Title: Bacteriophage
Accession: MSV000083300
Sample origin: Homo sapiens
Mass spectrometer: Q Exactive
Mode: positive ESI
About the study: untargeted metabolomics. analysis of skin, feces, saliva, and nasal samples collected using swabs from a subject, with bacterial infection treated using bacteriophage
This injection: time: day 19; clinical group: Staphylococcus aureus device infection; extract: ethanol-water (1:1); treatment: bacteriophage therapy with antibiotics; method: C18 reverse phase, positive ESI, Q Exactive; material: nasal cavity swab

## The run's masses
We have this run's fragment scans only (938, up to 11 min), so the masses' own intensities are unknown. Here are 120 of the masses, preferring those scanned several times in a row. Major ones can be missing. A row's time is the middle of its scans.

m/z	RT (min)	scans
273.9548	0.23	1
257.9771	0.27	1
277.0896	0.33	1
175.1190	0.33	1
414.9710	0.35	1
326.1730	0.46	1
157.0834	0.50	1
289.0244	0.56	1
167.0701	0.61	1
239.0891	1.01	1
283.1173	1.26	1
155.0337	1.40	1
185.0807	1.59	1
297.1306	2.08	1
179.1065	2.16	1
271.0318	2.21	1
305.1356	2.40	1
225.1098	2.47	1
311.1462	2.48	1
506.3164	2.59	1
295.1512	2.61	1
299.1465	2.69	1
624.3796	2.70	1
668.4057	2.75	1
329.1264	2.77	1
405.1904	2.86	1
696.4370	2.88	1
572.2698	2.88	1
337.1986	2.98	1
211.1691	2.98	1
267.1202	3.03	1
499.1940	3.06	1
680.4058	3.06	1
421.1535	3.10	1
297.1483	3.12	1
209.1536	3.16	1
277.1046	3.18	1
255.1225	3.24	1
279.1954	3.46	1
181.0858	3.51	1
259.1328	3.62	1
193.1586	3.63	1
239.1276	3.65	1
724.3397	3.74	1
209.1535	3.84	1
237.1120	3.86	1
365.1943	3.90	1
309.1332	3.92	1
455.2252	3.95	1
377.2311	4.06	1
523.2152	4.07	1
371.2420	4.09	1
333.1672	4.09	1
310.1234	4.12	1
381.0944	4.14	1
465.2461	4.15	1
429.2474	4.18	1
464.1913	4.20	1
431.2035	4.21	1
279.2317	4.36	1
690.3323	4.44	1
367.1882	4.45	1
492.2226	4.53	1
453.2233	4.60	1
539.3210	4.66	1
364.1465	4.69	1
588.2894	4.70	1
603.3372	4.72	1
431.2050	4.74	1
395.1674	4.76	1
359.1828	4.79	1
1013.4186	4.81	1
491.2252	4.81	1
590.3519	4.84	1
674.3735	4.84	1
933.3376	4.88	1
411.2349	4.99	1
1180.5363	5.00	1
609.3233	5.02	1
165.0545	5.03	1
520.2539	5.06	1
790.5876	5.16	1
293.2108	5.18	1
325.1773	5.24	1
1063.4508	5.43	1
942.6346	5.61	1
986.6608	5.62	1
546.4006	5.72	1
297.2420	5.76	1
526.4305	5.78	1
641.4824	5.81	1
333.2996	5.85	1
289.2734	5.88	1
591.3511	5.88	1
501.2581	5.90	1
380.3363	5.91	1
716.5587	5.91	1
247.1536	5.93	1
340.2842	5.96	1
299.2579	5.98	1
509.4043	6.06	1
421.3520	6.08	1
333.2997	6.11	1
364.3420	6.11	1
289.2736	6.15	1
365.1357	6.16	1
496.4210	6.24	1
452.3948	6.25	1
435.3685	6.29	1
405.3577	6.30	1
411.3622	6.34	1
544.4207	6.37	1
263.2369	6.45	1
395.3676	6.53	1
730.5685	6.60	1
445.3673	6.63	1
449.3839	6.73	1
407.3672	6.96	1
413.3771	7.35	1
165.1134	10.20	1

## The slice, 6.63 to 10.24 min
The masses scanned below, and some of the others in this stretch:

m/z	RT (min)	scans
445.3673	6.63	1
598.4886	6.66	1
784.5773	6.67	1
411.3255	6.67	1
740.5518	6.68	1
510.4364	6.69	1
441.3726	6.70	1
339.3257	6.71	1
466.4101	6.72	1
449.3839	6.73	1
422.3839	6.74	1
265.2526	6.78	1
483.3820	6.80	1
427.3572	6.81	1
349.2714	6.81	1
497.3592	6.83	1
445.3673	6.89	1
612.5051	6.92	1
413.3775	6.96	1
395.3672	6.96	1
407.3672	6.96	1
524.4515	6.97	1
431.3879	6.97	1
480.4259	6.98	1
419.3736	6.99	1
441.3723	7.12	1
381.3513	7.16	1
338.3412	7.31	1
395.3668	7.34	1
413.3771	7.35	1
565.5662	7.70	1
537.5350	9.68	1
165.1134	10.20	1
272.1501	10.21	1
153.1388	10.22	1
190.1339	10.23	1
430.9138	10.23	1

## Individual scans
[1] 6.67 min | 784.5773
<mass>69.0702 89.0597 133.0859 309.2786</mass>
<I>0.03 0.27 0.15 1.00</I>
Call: Ion C40H82NO13+, likely [M+NH4]+ of C40H78O13; structure open. Confidence 0.98.
Ranked candidates for C40H78O13 [M+NH4]+:
- CCCCCCCCC=CCCCCCCCC(=O)OCCOCCOCCOCCOCCOCCOCCOCCOCCOCCOCCO (in silico) 0.20
- not listed 0.80

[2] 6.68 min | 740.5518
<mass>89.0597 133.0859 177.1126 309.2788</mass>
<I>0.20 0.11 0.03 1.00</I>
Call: Ion C38H78NO12+, likely [M+NH4]+ of C38H74O12; structure open. Confidence 1.00.
Ranked candidates for C38H74O12 [M+NH4]+:
- CCCCCCCCC=CCCCCCCCC(=O)OCCOCCOCCOCCOCCOCCOCCOCCOCCOCCO (in silico) 0.22
- not listed 0.78

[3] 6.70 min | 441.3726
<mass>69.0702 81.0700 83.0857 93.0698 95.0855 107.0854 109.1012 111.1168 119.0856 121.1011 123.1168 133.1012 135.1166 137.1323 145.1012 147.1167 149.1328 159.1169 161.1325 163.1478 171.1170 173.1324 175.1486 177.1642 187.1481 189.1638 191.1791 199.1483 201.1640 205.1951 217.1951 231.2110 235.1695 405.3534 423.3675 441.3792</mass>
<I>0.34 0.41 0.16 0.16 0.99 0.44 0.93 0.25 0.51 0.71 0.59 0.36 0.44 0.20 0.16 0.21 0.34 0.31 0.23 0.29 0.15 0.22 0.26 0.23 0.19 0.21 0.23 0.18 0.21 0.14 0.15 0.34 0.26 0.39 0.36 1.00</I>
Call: 22-Hydoxy-2-hopen-1-one, C30H48O2, [M+H]+, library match (level 2). SMILES CC(C)(O)C1CCC2(C)C1CCC1(C)C2CCC2C3(C)C(=O)C=CC(C)(C)C3CCC21C

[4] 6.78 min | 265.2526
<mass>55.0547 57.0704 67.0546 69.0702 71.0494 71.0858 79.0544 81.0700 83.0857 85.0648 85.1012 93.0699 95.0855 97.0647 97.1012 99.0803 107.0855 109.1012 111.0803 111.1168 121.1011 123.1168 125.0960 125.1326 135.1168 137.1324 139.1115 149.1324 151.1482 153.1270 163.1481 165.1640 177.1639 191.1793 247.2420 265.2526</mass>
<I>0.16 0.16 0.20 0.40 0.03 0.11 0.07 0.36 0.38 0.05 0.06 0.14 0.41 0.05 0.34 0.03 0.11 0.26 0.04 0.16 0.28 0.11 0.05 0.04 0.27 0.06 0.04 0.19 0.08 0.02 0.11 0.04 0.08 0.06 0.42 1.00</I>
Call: Composition C18H33O+; not identified further. Confidence 1.00.

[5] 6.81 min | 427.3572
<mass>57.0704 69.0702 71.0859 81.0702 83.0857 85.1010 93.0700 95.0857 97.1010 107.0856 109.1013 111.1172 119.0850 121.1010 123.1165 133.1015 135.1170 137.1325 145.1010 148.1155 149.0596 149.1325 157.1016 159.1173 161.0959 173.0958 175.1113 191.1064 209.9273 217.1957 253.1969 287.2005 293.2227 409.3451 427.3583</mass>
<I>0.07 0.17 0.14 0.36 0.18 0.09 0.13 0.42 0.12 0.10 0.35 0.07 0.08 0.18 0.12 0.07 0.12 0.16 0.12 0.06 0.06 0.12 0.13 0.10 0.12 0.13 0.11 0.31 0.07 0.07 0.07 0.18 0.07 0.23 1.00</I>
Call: Composition C29H47O2+; not identified further. Confidence 0.98.

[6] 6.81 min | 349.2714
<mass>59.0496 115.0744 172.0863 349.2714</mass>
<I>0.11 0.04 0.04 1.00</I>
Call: Composition C20H38NaO3+; not identified further. Another ion of the same compound would help confirm this. Confidence 0.97.

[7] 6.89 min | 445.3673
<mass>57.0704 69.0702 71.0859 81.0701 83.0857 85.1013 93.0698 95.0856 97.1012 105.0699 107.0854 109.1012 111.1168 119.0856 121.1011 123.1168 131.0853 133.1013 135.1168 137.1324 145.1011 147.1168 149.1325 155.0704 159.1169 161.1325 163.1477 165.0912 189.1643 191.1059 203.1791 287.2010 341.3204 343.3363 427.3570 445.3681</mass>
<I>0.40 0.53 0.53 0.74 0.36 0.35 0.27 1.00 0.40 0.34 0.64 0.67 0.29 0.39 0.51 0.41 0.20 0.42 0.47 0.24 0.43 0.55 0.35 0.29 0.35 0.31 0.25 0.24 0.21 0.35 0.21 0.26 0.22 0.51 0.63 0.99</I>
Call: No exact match. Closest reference: Cholestan-3-One, CC(C)CCCC(C)C1CCC2C3CCC4CC(=O)CCC4(C)C3CCC12C ([M+H]+ 387.3621), shifted by +58.0055 (+C2H2O2). That gives C29H48O3 ([M+H]+). Treat the relationship as a lead only.

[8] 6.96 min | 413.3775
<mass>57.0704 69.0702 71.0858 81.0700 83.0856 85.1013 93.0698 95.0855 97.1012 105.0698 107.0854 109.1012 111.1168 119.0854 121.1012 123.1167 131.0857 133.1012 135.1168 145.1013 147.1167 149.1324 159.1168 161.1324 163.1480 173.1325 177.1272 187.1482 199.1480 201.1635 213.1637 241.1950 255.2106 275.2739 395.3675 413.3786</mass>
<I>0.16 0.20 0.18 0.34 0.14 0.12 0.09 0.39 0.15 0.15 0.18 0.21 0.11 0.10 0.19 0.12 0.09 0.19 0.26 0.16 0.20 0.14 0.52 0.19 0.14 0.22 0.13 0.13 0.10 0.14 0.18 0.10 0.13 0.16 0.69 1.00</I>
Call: Level 3: related to the [M+H-H2O]+ ion of 7alpha-Hydroxycholesterol, CC(C)CCCC(C)C1CCC2C3C(O)C=C4CC(O)CCC4(C)C3CCC12C, with +C2H4 (+28.0313 Da). That gives C29H49O+.

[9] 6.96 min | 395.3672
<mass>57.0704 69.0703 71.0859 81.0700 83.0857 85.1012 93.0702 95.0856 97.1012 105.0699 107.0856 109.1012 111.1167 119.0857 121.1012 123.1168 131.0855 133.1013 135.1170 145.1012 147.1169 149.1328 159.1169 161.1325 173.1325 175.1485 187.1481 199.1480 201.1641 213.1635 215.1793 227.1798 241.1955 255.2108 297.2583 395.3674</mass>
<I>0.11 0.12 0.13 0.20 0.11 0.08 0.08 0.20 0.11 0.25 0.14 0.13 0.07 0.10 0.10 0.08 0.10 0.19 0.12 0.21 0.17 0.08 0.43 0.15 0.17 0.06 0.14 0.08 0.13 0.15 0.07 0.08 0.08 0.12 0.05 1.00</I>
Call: Composition C29H47+; not identified further. Confidence 0.99.

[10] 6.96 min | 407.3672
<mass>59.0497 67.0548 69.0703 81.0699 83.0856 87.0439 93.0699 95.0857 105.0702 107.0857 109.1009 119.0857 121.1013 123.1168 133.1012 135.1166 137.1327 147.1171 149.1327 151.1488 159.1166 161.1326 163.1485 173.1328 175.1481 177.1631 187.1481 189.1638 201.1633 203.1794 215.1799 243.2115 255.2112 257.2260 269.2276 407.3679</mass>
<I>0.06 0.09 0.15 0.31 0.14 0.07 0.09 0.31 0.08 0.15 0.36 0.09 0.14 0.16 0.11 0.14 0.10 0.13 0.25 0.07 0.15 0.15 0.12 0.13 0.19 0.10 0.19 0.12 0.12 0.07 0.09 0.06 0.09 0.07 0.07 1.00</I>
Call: Composition C30H47+; not identified further. Confidence 0.97.

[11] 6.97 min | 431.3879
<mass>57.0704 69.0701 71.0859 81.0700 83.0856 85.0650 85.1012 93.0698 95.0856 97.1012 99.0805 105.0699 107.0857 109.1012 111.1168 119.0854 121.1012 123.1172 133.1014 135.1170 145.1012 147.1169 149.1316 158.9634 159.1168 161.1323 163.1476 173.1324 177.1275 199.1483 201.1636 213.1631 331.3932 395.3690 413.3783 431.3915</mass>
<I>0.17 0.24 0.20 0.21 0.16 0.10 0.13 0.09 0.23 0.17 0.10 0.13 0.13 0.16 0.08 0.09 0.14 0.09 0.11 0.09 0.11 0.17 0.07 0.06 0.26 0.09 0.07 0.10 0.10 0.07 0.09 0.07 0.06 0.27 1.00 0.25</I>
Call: Ion C29H51O2+, likely [M+H]+ of C29H50O2; structure open. Confidence 0.90. Class: Steroids and steroid derivatives.
Ranked candidates for C29H50O2 [M+H]+:
- Stigmast-4-ene-3,6-diol, CCC(CCC(C)C1CCC2C3CC(O)C4=CC(O)CCC4(C)C3CCC12C)C(C)C 0.25
- 24-Ethylcholest-14-ene-3,16-diol, CCC(CCC(C)C1C(O)C=C2C3CCC4CC(O)CCC4(C)C3CCC21C)C(C)C 0.06
- CC(C)CCCC(C)C1CCC2C3C(=O)CC4C(C)(C)C(O)CCC4(C)C3CCC12C 0.04
- not listed 0.65

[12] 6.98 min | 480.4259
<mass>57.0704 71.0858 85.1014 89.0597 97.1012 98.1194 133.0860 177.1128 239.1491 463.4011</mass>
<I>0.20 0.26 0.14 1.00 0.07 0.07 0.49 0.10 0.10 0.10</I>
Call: Ion C26H58NO6+, likely [M+NH4]+ of C26H54O6; structure open. Confidence 0.97.
Ranked candidates for C26H54O6 [M+NH4]+:
- 2-[2-[2-[2-(2-hexadecoxyethoxy)ethoxy]ethoxy]ethoxy]ethanol, CCCCCCCCCCCCCCCCOCCOCCOCCOCCOCCO 0.48
- not listed 0.52

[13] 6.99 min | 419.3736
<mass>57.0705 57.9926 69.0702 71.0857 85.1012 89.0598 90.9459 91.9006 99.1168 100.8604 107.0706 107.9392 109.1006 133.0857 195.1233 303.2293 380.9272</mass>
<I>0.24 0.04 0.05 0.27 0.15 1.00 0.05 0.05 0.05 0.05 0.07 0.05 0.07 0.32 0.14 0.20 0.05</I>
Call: Ion C24H51O5+, likely [M+H]+ of C24H50O5; structure open. Confidence 0.94.
Ranked candidates for C24H50O5 [M+H]+:
- 2-[2-[2-(2-hexadecoxyethoxy)ethoxy]ethoxy]ethanol, CCCCCCCCCCCCCCCCOCCOCCOCCOCCO 0.49
- not listed 0.51

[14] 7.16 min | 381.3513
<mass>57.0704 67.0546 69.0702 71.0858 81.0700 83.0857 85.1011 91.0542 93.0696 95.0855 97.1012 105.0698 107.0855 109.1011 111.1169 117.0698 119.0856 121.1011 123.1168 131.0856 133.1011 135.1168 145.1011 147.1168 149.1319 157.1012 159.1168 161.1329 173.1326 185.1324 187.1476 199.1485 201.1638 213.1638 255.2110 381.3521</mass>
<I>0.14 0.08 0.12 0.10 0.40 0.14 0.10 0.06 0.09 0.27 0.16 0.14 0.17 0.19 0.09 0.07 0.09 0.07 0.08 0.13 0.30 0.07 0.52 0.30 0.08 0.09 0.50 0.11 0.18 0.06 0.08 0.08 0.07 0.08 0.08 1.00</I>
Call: Composition C28H45+; not identified further. Confidence 0.97.

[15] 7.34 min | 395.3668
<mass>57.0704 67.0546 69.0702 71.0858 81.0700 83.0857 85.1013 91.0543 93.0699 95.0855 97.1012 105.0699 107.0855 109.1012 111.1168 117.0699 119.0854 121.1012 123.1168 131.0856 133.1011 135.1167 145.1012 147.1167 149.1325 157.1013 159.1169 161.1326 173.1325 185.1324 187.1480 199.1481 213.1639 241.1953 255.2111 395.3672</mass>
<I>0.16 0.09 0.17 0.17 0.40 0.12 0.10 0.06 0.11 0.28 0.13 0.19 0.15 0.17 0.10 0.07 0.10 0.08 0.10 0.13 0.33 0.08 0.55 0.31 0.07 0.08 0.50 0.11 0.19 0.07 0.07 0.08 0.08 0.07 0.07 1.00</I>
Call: Composition C29H47+; not identified further. Confidence 0.99.

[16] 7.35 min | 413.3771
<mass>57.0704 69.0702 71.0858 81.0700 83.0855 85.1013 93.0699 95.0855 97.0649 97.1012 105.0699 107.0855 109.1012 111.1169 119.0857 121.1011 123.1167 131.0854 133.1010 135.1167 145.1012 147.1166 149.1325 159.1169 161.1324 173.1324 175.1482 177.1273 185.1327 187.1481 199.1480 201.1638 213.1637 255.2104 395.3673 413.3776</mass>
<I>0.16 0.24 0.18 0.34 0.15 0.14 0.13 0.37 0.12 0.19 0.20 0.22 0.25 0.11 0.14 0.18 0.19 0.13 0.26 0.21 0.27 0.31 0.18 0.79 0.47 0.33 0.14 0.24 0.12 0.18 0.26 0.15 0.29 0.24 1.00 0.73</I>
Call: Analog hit: 7alpha-Hydroxycholesterol | CC(C)CCCC(C)C1CCC2C3C(O)C=C4CC(O)CCC4(C)C3CCC12C | [M+H-H2O]+ | delta +28.0313 | +C2H4. Ion formula C29H49O+.

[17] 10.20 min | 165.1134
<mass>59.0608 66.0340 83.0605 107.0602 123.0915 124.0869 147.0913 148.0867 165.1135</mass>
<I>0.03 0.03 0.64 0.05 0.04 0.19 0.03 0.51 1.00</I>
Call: Composition C8H13N4+; not identified further. Confidence 1.00.

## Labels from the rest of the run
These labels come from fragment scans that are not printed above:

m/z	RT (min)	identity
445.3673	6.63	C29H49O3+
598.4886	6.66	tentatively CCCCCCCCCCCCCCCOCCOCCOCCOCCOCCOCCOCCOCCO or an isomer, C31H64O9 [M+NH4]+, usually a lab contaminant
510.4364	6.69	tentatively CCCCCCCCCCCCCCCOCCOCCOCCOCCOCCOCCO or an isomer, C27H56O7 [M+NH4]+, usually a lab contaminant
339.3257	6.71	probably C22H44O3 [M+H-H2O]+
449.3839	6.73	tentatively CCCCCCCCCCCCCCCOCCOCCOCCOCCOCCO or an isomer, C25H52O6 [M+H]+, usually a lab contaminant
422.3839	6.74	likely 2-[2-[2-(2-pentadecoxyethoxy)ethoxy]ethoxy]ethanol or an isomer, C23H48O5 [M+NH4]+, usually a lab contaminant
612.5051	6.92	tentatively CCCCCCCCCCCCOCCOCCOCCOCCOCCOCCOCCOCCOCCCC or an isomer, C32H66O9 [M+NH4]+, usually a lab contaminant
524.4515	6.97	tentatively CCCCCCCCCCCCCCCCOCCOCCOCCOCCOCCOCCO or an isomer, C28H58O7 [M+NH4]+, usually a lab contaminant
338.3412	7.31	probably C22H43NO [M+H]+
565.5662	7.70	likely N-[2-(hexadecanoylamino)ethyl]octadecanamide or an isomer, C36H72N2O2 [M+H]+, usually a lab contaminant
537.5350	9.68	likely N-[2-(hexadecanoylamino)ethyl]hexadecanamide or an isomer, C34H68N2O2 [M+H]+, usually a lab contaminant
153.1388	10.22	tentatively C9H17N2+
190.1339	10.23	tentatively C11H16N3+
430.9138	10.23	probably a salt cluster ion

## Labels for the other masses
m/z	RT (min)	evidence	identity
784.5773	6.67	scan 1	probably C40H78O13 [M+NH4]+
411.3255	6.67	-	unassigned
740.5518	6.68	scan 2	probably C38H74O12 [M+NH4]+
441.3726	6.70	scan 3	putatively 22-Hydoxy-2-hopen-1-one, C30H48O2 [M+H]+
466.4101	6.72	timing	probably [M+NH4]+ of the molecule that gives 449.3839 (tentatively CCCCCCCCCCCCCCCOCCOCCOCCOCCOCCO or an isomer), usually a lab contaminant
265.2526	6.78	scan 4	C18H33O+
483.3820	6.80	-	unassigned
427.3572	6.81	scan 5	C29H47O2+
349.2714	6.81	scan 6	probably C20H38NaO3+
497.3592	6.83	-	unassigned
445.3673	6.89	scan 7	probably C29H48O3 [M+H]+
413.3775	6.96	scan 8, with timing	probably [M+H-H2O]+ of the molecule that gives 431.3879 (C29H50O2)
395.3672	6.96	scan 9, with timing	probably [M+H-2H2O]+ of the molecule that gives 431.3879 (C29H50O2)
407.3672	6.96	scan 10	C30H47+
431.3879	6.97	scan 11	probably C29H50O2 [M+H]+
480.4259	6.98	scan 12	probably C26H54O6 [M+NH4]+
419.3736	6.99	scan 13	probably C24H50O5 [M+H]+
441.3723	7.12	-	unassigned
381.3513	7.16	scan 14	C28H45+
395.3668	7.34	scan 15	C29H47+
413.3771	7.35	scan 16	C29H49O+
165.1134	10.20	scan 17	C8H13N4+
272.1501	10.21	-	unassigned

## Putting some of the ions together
- At 6.73 min, 2 masses probably come from one molecule, tentatively CCCCCCCCCCCCCCCOCCOCCOCCOCCOCCO or an isomer (C25H52O6), usually a lab contaminant: 449.3839 [M+H]+ and 466.4101 [M+NH4]+.
- At 6.97 min, 3 masses probably come from one molecule, C29H50O2: 431.3879 [M+H]+, 413.3775 [M+H-H2O]+ and 395.3672 [M+H-2H2O]+.